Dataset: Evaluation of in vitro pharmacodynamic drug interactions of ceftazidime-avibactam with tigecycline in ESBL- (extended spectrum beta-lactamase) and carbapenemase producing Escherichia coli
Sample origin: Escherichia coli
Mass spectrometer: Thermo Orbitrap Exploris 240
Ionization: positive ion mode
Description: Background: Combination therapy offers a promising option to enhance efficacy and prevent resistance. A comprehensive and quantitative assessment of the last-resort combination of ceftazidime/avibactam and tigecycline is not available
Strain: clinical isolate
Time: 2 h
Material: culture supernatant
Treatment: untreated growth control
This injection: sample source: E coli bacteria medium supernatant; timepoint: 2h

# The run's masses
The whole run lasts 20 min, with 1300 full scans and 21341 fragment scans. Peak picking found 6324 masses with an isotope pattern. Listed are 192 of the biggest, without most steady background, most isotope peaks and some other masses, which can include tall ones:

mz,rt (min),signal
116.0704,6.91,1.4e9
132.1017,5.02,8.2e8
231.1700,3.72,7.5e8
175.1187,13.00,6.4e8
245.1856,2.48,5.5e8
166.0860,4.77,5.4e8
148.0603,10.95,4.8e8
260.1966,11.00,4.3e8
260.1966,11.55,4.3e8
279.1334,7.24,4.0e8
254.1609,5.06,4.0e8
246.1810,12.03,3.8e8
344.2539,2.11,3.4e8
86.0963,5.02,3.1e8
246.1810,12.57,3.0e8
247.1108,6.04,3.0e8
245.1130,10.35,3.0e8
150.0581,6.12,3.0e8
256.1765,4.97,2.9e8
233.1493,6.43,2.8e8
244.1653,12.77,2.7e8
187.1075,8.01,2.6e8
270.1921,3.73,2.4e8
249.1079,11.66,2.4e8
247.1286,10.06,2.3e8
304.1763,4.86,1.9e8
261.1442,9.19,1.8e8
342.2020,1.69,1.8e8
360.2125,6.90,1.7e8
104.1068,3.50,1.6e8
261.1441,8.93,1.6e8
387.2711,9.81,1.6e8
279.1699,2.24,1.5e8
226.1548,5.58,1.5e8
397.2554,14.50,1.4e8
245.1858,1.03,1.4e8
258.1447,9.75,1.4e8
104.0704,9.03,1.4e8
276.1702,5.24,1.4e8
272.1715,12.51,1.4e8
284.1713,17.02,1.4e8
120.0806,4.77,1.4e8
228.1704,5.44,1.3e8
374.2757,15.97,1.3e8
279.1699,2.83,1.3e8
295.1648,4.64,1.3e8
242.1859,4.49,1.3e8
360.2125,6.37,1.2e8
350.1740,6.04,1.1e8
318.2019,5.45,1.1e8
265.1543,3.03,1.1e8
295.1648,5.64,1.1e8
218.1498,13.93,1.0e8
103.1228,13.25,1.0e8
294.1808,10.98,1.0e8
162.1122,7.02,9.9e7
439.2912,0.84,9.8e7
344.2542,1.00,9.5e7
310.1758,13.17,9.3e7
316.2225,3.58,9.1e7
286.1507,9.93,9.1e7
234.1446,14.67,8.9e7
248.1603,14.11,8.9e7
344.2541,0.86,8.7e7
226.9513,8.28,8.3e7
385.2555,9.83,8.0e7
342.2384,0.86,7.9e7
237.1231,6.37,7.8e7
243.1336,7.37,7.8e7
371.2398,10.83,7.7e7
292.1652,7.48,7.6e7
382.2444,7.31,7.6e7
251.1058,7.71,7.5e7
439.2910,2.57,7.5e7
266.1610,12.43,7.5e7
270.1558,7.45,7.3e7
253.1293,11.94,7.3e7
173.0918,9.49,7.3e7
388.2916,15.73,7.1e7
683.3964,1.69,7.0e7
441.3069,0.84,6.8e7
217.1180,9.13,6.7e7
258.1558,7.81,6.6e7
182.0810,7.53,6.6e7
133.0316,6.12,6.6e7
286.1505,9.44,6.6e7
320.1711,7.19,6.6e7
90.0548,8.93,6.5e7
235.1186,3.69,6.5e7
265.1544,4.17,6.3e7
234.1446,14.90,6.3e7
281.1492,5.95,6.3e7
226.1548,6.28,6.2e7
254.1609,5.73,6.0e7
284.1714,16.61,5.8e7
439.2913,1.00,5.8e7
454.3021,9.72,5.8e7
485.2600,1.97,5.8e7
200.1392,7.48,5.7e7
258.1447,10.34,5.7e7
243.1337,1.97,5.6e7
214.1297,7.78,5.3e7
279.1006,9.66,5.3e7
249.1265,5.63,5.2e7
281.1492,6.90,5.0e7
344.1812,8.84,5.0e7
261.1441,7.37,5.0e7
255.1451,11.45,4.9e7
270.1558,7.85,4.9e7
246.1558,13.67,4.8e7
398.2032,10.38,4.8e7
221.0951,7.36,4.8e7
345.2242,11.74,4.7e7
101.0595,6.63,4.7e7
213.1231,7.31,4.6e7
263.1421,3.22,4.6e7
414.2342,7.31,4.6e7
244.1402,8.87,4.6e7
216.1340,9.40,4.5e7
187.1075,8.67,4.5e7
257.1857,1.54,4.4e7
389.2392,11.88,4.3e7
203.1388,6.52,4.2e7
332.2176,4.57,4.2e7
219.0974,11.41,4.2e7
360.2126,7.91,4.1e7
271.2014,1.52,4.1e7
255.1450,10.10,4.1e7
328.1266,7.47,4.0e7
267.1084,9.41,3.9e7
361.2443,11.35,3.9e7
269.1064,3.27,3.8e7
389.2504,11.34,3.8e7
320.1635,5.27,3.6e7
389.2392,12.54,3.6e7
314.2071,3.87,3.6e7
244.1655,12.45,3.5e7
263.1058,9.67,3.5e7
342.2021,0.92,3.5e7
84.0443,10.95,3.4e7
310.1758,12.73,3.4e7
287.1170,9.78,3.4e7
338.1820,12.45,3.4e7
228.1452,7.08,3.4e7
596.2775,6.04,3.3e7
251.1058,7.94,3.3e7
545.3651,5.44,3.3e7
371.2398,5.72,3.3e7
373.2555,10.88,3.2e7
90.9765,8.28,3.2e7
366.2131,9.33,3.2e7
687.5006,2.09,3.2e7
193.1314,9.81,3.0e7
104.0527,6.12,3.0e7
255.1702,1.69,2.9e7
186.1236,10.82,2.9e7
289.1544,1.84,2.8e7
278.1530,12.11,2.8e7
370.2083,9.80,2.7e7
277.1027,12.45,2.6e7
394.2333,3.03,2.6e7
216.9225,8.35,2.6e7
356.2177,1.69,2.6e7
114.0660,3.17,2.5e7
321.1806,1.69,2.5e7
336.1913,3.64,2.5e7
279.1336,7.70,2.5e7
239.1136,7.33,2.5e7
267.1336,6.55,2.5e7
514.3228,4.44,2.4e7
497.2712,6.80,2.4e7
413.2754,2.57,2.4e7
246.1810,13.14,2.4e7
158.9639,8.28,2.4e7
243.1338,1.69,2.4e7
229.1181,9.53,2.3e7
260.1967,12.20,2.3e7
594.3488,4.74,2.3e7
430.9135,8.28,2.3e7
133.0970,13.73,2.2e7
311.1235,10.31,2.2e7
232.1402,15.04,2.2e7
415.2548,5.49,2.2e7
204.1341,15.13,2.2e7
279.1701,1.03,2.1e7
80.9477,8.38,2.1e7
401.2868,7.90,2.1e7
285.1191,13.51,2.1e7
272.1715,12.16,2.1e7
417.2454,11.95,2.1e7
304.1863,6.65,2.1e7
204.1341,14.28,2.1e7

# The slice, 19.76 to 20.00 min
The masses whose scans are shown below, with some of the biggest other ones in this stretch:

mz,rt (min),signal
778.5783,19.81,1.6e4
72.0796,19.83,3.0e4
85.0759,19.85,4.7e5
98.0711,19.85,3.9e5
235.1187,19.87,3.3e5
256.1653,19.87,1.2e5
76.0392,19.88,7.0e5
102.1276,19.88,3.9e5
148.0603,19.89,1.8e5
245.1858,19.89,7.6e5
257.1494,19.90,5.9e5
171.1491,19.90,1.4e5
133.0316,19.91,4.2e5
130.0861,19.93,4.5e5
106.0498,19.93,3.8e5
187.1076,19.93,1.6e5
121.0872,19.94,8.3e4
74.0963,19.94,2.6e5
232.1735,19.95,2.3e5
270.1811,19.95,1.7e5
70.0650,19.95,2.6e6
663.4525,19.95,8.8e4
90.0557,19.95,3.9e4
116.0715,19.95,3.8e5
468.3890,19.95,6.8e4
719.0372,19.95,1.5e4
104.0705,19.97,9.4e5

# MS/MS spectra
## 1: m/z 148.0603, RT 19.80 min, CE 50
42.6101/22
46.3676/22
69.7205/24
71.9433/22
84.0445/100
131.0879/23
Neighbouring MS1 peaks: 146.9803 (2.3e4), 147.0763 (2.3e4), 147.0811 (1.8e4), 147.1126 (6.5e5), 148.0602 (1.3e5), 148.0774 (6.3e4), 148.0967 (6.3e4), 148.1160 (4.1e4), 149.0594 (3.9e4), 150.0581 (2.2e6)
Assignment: C5H10NO4+; most likely C5H9NO4 as [M+H]+. No structure assigned. Some main peaks are unassigned, so the spectrum may be mixed. The spectrum may be mixed.

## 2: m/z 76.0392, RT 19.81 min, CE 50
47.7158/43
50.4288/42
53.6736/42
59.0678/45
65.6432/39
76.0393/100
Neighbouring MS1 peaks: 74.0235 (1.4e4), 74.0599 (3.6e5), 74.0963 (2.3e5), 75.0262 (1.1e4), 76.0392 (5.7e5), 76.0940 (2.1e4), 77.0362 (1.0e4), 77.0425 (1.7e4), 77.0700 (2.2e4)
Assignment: Ion formula C2H6NO2+; adduct and structure open. A better scan would help confirm this. Some main peaks are unassigned, so the spectrum may be mixed.

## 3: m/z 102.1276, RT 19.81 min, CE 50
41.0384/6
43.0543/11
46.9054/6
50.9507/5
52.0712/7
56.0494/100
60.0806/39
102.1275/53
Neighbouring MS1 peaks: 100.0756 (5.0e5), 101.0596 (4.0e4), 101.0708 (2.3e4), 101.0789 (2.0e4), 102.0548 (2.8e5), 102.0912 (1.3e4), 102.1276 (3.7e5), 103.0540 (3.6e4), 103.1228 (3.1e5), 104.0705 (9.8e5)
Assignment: Ion formula C6H16N+; adduct and structure open.

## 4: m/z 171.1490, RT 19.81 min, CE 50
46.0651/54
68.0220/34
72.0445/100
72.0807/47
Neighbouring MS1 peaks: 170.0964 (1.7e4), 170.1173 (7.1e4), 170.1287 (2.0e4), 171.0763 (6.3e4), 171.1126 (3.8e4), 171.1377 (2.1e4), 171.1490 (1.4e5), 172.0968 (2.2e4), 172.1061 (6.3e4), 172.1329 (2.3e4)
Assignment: C9H19N2O+; most likely C9H18N2O as [M+H]+. No structure assigned. (p = 0.79).
Peaks: m/z 72.0807 C4H10N+ (C5H9NO lost); m/z 72.0445 C3H6NO+ (C6H13N lost); m/z 46.0651 C2H8N+

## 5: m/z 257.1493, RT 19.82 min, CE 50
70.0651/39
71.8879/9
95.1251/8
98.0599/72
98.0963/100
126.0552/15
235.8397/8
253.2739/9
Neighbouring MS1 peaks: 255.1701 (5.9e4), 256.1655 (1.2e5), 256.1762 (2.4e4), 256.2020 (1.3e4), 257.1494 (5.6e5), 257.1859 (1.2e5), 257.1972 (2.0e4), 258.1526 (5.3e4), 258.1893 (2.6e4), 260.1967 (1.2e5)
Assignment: C12H21N2O4+; most likely C12H20N2O4 as [M+H]+. No structure assigned. (p = 0.74). Likely class: Carboxylic acids and derivatives.
Peaks: m/z 126.0552 C6H8NO2+; m/z 98.0963 C6H12N+; m/z 98.0599 C5H8NO+; m/z 70.0651 C4H8N+
Structure candidates for C12H20N2O4 [M+H]+, most likely first: CCC(C)C(NC(=O)CN1CCCC1=O)C(=O)O, p=0.10; CC(C)CC(NC(=O)C1CCCN1C=O)C(=O)O (in silico), p=0.06; CCC(C)C(NC(=O)C1CCCN1C=O)C(=O)O (in silico), p=0.05; CC(C)CC(NC(=O)CN1CCCC1=O)C(=O)O, p=0.03; something else, p=0.76

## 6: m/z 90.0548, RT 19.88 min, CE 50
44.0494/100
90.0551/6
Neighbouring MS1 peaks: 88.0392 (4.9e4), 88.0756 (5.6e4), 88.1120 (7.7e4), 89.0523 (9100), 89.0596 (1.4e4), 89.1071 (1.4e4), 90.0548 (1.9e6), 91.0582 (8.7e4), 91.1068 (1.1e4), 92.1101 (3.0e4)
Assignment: [M+H]+ of C3H7NO2; best candidate, uncertain: Alanine, CC(N)C(=O)O. (p = 0.51).
Peaks: m/z 90.0551 precursor; m/z 44.0494 C2H6N+ (CH2O2 lost)
Structure candidates for C3H7NO2 [M+H]+, most likely first: Alanine, CC(N)C(=O)O, p=0.51; Sarcosine, CNCC(=O)O, p=0.13; something else, p=0.36

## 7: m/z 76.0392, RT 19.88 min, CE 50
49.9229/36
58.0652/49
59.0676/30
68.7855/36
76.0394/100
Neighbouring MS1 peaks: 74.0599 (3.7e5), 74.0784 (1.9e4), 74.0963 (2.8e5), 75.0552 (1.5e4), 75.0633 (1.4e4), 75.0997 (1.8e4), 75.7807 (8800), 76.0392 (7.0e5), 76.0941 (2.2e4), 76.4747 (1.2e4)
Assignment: Tentative composition C2H6NO2+. Some main peaks are unassigned, so the spectrum may be mixed.

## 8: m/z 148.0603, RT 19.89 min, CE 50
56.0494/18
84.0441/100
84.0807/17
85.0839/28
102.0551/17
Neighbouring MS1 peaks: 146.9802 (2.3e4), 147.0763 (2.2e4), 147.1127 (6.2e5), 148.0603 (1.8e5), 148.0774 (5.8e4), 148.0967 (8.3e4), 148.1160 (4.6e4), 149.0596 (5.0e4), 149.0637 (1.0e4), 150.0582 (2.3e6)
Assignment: C5H10NO4+; most likely C5H9NO4 as [M+H]+. No structure assigned. (p = 0.87) The spectrum may be mixed.
Peaks: m/z 102.0551 C4H8NO2+ (CH2O2 lost); m/z 84.0441 C4H6NO+ (CH2O2 + H2O lost); m/z 56.0494 C3H6N+ (C2H4O4 lost)
Structure candidates for C5H9NO4 [M+H]+, most likely first: glutamic acid, NC(CCC(=O)O)C(=O)O, p=0.43; 4-Hydroxyglutamate semialdehyde, NC(CC(O)C=O)C(=O)O, p=0.05; something else, p=0.52

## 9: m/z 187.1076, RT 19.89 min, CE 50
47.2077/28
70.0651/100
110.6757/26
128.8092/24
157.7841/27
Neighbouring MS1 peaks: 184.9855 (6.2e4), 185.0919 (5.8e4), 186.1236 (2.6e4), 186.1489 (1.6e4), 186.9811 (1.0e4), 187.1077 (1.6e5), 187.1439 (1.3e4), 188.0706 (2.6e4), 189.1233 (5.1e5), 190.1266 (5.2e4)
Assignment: Ion formula C8H15N2O3+; adduct and structure open. A better scan would help confirm this. Some main peaks are unassigned, so the spectrum may be mixed.

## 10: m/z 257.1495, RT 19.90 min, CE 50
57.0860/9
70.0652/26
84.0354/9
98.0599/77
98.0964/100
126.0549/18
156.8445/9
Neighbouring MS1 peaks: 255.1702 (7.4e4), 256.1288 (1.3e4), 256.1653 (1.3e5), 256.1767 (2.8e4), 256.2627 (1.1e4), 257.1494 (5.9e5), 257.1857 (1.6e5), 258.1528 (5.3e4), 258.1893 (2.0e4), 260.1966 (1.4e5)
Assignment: C12H21N2O4+; most likely C12H20N2O4 as [M+H]+. No structure assigned. (p = 0.75). Likely class: Carboxylic acids and derivatives.
Peaks: m/z 126.0549 C6H8NO2+; m/z 98.0964 C6H12N+; m/z 98.0599 C5H8NO+; m/z 70.0652 C4H8N+
Structure candidates for C12H20N2O4 [M+H]+, most likely first: CCC(C)C(NC(=O)CN1CCCC1=O)C(=O)O, p=0.10; CC(C)CC(NC(=O)C1CCCN1C=O)C(=O)O (in silico), p=0.06; CCC(C)C(NC(=O)C1CCCN1C=O)C(=O)O (in silico), p=0.05; CC(C)CC(NC(=O)CN1CCCC1=O)C(=O)O, p=0.03; something else, p=0.76

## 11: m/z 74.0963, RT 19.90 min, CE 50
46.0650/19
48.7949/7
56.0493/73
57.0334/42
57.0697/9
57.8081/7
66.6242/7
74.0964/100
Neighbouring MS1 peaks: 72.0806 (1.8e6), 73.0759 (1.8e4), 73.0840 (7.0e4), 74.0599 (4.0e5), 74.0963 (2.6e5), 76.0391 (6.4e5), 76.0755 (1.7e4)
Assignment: C4H12N+; most likely C4H11N as [M+H]+. No structure assigned. The spectrum may be mixed.

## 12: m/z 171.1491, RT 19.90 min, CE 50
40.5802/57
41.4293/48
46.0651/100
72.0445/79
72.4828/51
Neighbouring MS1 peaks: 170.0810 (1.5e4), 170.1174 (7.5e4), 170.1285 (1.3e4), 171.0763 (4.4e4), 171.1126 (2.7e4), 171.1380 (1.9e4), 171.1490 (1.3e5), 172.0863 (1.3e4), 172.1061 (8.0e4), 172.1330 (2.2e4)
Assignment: C9H19N2O+; most likely C9H18N2O as [M+H]+. No structure assigned. A better scan would help confirm this. (p = 0.79).
Peaks: m/z 72.0445 C3H6NO+ (C6H13N lost); m/z 46.0651 C2H8N+
Structure candidates for C9H18N2O [M+H]+, most likely first: 3-Cyclohexyl-1,1-dimethylurea, CN(C)C(=O)NC1CCCCC1, p=0.14; something else, p=0.86

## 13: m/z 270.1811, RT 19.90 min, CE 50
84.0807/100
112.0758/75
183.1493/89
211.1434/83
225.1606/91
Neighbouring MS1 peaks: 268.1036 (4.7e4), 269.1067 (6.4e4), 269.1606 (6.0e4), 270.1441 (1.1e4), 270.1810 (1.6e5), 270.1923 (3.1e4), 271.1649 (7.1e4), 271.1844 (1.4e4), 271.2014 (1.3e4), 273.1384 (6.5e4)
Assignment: Tentative composition C13H24N3O3+. (p = 0.69).
Peaks: m/z 225.1606 C12H21N2O2+ (CH3NO lost); m/z 211.1434 C11H19N2O2+ (C2H5NO lost); m/z 183.1493 C10H19N2O+ (C3H5NO2 lost); m/z 112.0758 C6H10NO+; m/z 84.0807 C5H10N+

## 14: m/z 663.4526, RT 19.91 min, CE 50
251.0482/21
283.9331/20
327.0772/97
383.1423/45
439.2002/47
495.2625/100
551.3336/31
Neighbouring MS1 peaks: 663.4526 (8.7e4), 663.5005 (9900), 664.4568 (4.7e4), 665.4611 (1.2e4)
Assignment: Ion formula C42H64O4P+; adduct and structure open. A better scan would help confirm this.

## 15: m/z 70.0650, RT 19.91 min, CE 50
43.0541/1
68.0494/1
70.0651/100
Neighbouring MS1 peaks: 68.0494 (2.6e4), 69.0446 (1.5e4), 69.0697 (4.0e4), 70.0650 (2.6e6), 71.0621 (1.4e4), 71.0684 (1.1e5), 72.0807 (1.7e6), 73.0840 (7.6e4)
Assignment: Ion formula C4H8N+; adduct and structure open. (p = 0.99).
Peaks: m/z 70.0651 precursor; m/z 43.0541 C3H7+ (HCN lost)

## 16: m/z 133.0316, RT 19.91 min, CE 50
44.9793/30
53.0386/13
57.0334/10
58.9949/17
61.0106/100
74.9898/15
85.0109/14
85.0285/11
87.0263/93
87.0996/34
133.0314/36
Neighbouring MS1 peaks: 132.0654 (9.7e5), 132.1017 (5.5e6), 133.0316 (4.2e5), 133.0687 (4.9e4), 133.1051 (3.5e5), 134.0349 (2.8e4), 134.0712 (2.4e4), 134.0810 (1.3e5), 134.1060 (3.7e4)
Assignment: C5H9O2S+; most likely C5H8O2S as [M+H]+. No structure assigned. (p = 0.73) The spectrum may be mixed.
Peaks: m/z 133.0314 precursor; m/z 87.0263 C4H7S+ (CH2O2 lost); m/z 85.0285 C4H5O2+ (CH4S lost); m/z 85.0109 C4H5S+ (CH4O2 lost); m/z 74.9898 C2H3OS+ (C3H6O lost); m/z 61.0106 C2H5S+ (C3H4O2 lost); m/z 58.9949 C2H3S+ (C3H6O2 lost); m/z 57.0334 C3H5O+ (C2H4OS lost); m/z 53.0386 C4H5+ (CH4O2S lost); m/z 44.9793 CHS+ (C4H8O2 lost)
Structure candidates for C5H8O2S [M+H]+, most likely first: 3-methylsulfanyloxolan-2-one, CSC1CCOC1=O, p=0.19; something else, p=0.81

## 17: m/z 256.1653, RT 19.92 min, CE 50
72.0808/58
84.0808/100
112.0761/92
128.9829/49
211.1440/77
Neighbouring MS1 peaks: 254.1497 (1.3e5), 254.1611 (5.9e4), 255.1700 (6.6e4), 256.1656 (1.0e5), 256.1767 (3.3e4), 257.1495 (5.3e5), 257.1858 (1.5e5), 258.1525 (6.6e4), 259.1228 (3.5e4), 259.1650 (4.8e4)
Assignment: Tentative composition C12H22N3O3+. (p = 0.73).
Peaks: m/z 211.1440 C11H19N2O2+ (CH3NO lost); m/z 112.0761 C6H10NO+; m/z 84.0808 C5H10N+; m/z 72.0808 C4H10N+

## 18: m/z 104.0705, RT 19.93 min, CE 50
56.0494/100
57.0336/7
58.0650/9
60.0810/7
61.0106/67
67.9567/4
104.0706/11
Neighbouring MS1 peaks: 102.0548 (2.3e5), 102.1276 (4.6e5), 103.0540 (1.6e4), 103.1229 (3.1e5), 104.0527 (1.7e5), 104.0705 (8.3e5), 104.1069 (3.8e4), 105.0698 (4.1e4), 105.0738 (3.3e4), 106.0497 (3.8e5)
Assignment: C4H10NO2+; most likely C4H9NO2 as [M+H]+. No structure assigned. (p = 0.85).
Peaks: m/z 104.0706 precursor; m/z 60.0810 C3H10N+ (CO2 lost); m/z 58.0650 C3H8N+ (CH2O2 lost); m/z 57.0336 C3H5O+ (CH5NO lost); m/z 56.0494 C3H6N+ (CH4O2 lost)
Structure candidates for C4H9NO2 [M+H]+, most likely first: (3-aminooxetan-3-yl)methanol, NC1(CO)COC1, p=0.11; something else, p=0.89

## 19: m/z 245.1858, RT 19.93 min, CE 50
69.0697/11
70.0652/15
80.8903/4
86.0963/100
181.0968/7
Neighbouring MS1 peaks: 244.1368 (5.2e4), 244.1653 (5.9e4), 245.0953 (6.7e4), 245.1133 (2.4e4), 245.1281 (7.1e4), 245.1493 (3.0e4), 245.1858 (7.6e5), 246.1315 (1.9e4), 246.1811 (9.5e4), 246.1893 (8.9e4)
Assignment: [M+H]+ of C12H24N2O3; a weak lead is H-Leu-Ile-OH, CCC(C)C(NC(=O)C(N)CC(C)C)C(=O)O or something close to it. (p = 0.58).
Peaks: m/z 86.0963 C5H12N+; m/z 70.0652 C4H8N+; m/z 69.0697 C5H9+

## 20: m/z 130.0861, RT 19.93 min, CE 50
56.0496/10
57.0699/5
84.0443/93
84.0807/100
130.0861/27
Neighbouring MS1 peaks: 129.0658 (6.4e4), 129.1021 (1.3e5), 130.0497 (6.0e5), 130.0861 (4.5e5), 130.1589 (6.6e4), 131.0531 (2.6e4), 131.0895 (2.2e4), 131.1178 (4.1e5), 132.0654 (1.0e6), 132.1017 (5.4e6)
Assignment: [M+H]+ of C6H11NO2; best candidate, uncertain: Pipecolic acid, O=C(O)C1CCCCN1. (p = 0.70) The spectrum may be mixed.
Peaks: m/z 130.0861 precursor; m/z 84.0807 C5H10N+ (CH2O2 lost); m/z 84.0443 C4H6NO+ (C2H6O lost); m/z 57.0699 C4H9+ (C2H3NO2 lost); m/z 56.0496 C3H6N+ (C3H6O2 lost)
Structure candidates for C6H11NO2 [M+H]+, most likely first: Pipecolic acid, O=C(O)C1CCCCN1, p=0.70; something else, p=0.30

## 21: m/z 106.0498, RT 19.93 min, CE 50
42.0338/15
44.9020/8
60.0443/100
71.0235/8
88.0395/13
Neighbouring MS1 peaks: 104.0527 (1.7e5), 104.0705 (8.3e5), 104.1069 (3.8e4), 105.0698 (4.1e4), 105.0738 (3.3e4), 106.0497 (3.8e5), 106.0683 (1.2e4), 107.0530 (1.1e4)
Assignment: Likely SERINE, NC(CO)C(=O)O (C3H7NO3, [M+H]+). (p = 0.72).
Peaks: m/z 88.0395 C3H6NO2+ (H2O lost); m/z 60.0443 C2H6NO+ (CH2O2 lost); m/z 42.0338 C2H4N+ (CH2O2 + H2O lost)
Structure candidates for C3H7NO3 [M+H]+, most likely first: SERINE, NC(CO)C(=O)O, p=0.72; something else, p=0.28

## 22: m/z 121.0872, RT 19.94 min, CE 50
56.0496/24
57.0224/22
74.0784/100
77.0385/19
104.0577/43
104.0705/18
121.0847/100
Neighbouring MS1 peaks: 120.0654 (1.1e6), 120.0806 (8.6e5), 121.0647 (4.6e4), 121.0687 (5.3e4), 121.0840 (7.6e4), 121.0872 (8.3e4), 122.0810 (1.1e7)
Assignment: By mass alone: 77.0385 C6H5+, 56.0496 C3H6N+. No confident formula. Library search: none. The spectrum may be mixed.

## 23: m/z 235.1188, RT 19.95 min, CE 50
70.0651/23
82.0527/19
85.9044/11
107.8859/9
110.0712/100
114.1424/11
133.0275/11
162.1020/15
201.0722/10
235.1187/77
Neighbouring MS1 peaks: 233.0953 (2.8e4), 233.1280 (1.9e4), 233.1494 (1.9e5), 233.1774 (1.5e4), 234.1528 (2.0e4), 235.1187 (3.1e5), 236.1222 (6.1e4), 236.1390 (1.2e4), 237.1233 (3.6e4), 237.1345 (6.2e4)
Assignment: Likely Cyclo(his-pro), O=C1C(Cc2cnc[nH]2)N=C(O)C2CCCN12 (C11H14N4O2, [M+H]+). (p = 0.83).
Peaks: m/z 235.1187 precursor; m/z 162.1020 C9H12N3+ (C2H3NO2 lost); m/z 133.0275 C8H5O2+; m/z 110.0712 C5H8N3+ histidine immonium; m/z 70.0651 C4H8N+ pyrrolinium (proline/pyrrolidine immonium)
Structure candidates for C11H14N4O2 [M+H]+, most likely first: Cyclo(his-pro), O=C1C(Cc2cnc[nH]2)N=C(O)C2CCCN12, p=0.83; something else, p=0.17

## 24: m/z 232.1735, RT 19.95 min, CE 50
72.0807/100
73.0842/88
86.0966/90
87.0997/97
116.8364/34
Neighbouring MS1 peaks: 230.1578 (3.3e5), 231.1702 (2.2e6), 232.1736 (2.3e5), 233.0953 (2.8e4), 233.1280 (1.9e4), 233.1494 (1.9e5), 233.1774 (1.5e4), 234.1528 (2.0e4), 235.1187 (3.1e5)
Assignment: Ion formula C11H23N2O3+; adduct and structure open. What was isolated is the M+1 isotope of that ion.

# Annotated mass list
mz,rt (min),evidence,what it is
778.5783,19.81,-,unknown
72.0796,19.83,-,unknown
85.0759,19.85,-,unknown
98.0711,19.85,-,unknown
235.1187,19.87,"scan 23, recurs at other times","likely Cyclo(his-pro), C11H14N4O2 [M+H]+ (perhaps background, or a peak's tail)"
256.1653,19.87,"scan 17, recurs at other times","tentatively C12H22N3O3+ (perhaps background, or a peak's tail)"
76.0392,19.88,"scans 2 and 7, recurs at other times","probably C2H6NO2+ (the spectrum may be mixed) (perhaps background, or a peak's tail)"
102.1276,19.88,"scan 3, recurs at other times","probably C6H16N+ (perhaps background, or a peak's tail)"
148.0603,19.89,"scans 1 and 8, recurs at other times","probably C5H9NO4 [M+H]+ (the spectrum may be mixed) (perhaps background, or a peak's tail)"
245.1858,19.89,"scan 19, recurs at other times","tentatively H-Leu-Ile-OH or an isomer, C12H24N2O3 [M+H]+ (perhaps background, or a peak's tail)"
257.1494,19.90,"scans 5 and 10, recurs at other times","probably C12H20N2O4 [M+H]+ (perhaps background, or a peak's tail)"
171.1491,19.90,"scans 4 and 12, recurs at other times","probably C9H18N2O [M+H]+ (perhaps background, or a peak's tail)"
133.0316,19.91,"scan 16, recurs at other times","probably C5H8O2S [M+H]+ (the spectrum may be mixed) (perhaps background, or a peak's tail)"
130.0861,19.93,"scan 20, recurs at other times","tentatively Pipecolic acid, C6H11NO2 [M+H]+ (the spectrum may be mixed) (perhaps background, or a peak's tail)"
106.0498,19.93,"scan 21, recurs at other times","likely SERINE, C3H7NO3 [M+H]+ (perhaps background, or a peak's tail)"
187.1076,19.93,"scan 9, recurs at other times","probably C8H15N2O3+ (the spectrum may be mixed) (perhaps background, or a peak's tail)"
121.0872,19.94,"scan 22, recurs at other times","unknown (perhaps background, or a peak's tail)"
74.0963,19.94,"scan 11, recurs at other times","probably C4H11N [M+H]+ (the spectrum may be mixed) (perhaps background, or a peak's tail)"
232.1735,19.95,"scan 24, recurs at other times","perhaps an isotope peak of C11H23N2O3+ (perhaps background, or a peak's tail)"
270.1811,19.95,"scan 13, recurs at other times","tentatively C13H24N3O3+ (perhaps background, or a peak's tail)"
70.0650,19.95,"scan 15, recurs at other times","C4H8N+ (perhaps background, or a peak's tail)"
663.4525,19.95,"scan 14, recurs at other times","probably C42H64O4P+ (perhaps background, or a peak's tail)"
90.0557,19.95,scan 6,"tentatively Alanine, C3H7NO2 [M+H]+"
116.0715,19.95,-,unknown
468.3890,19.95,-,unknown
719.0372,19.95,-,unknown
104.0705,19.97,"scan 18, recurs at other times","probably C4H9NO2 [M+H]+ (perhaps background, or a peak's tail)"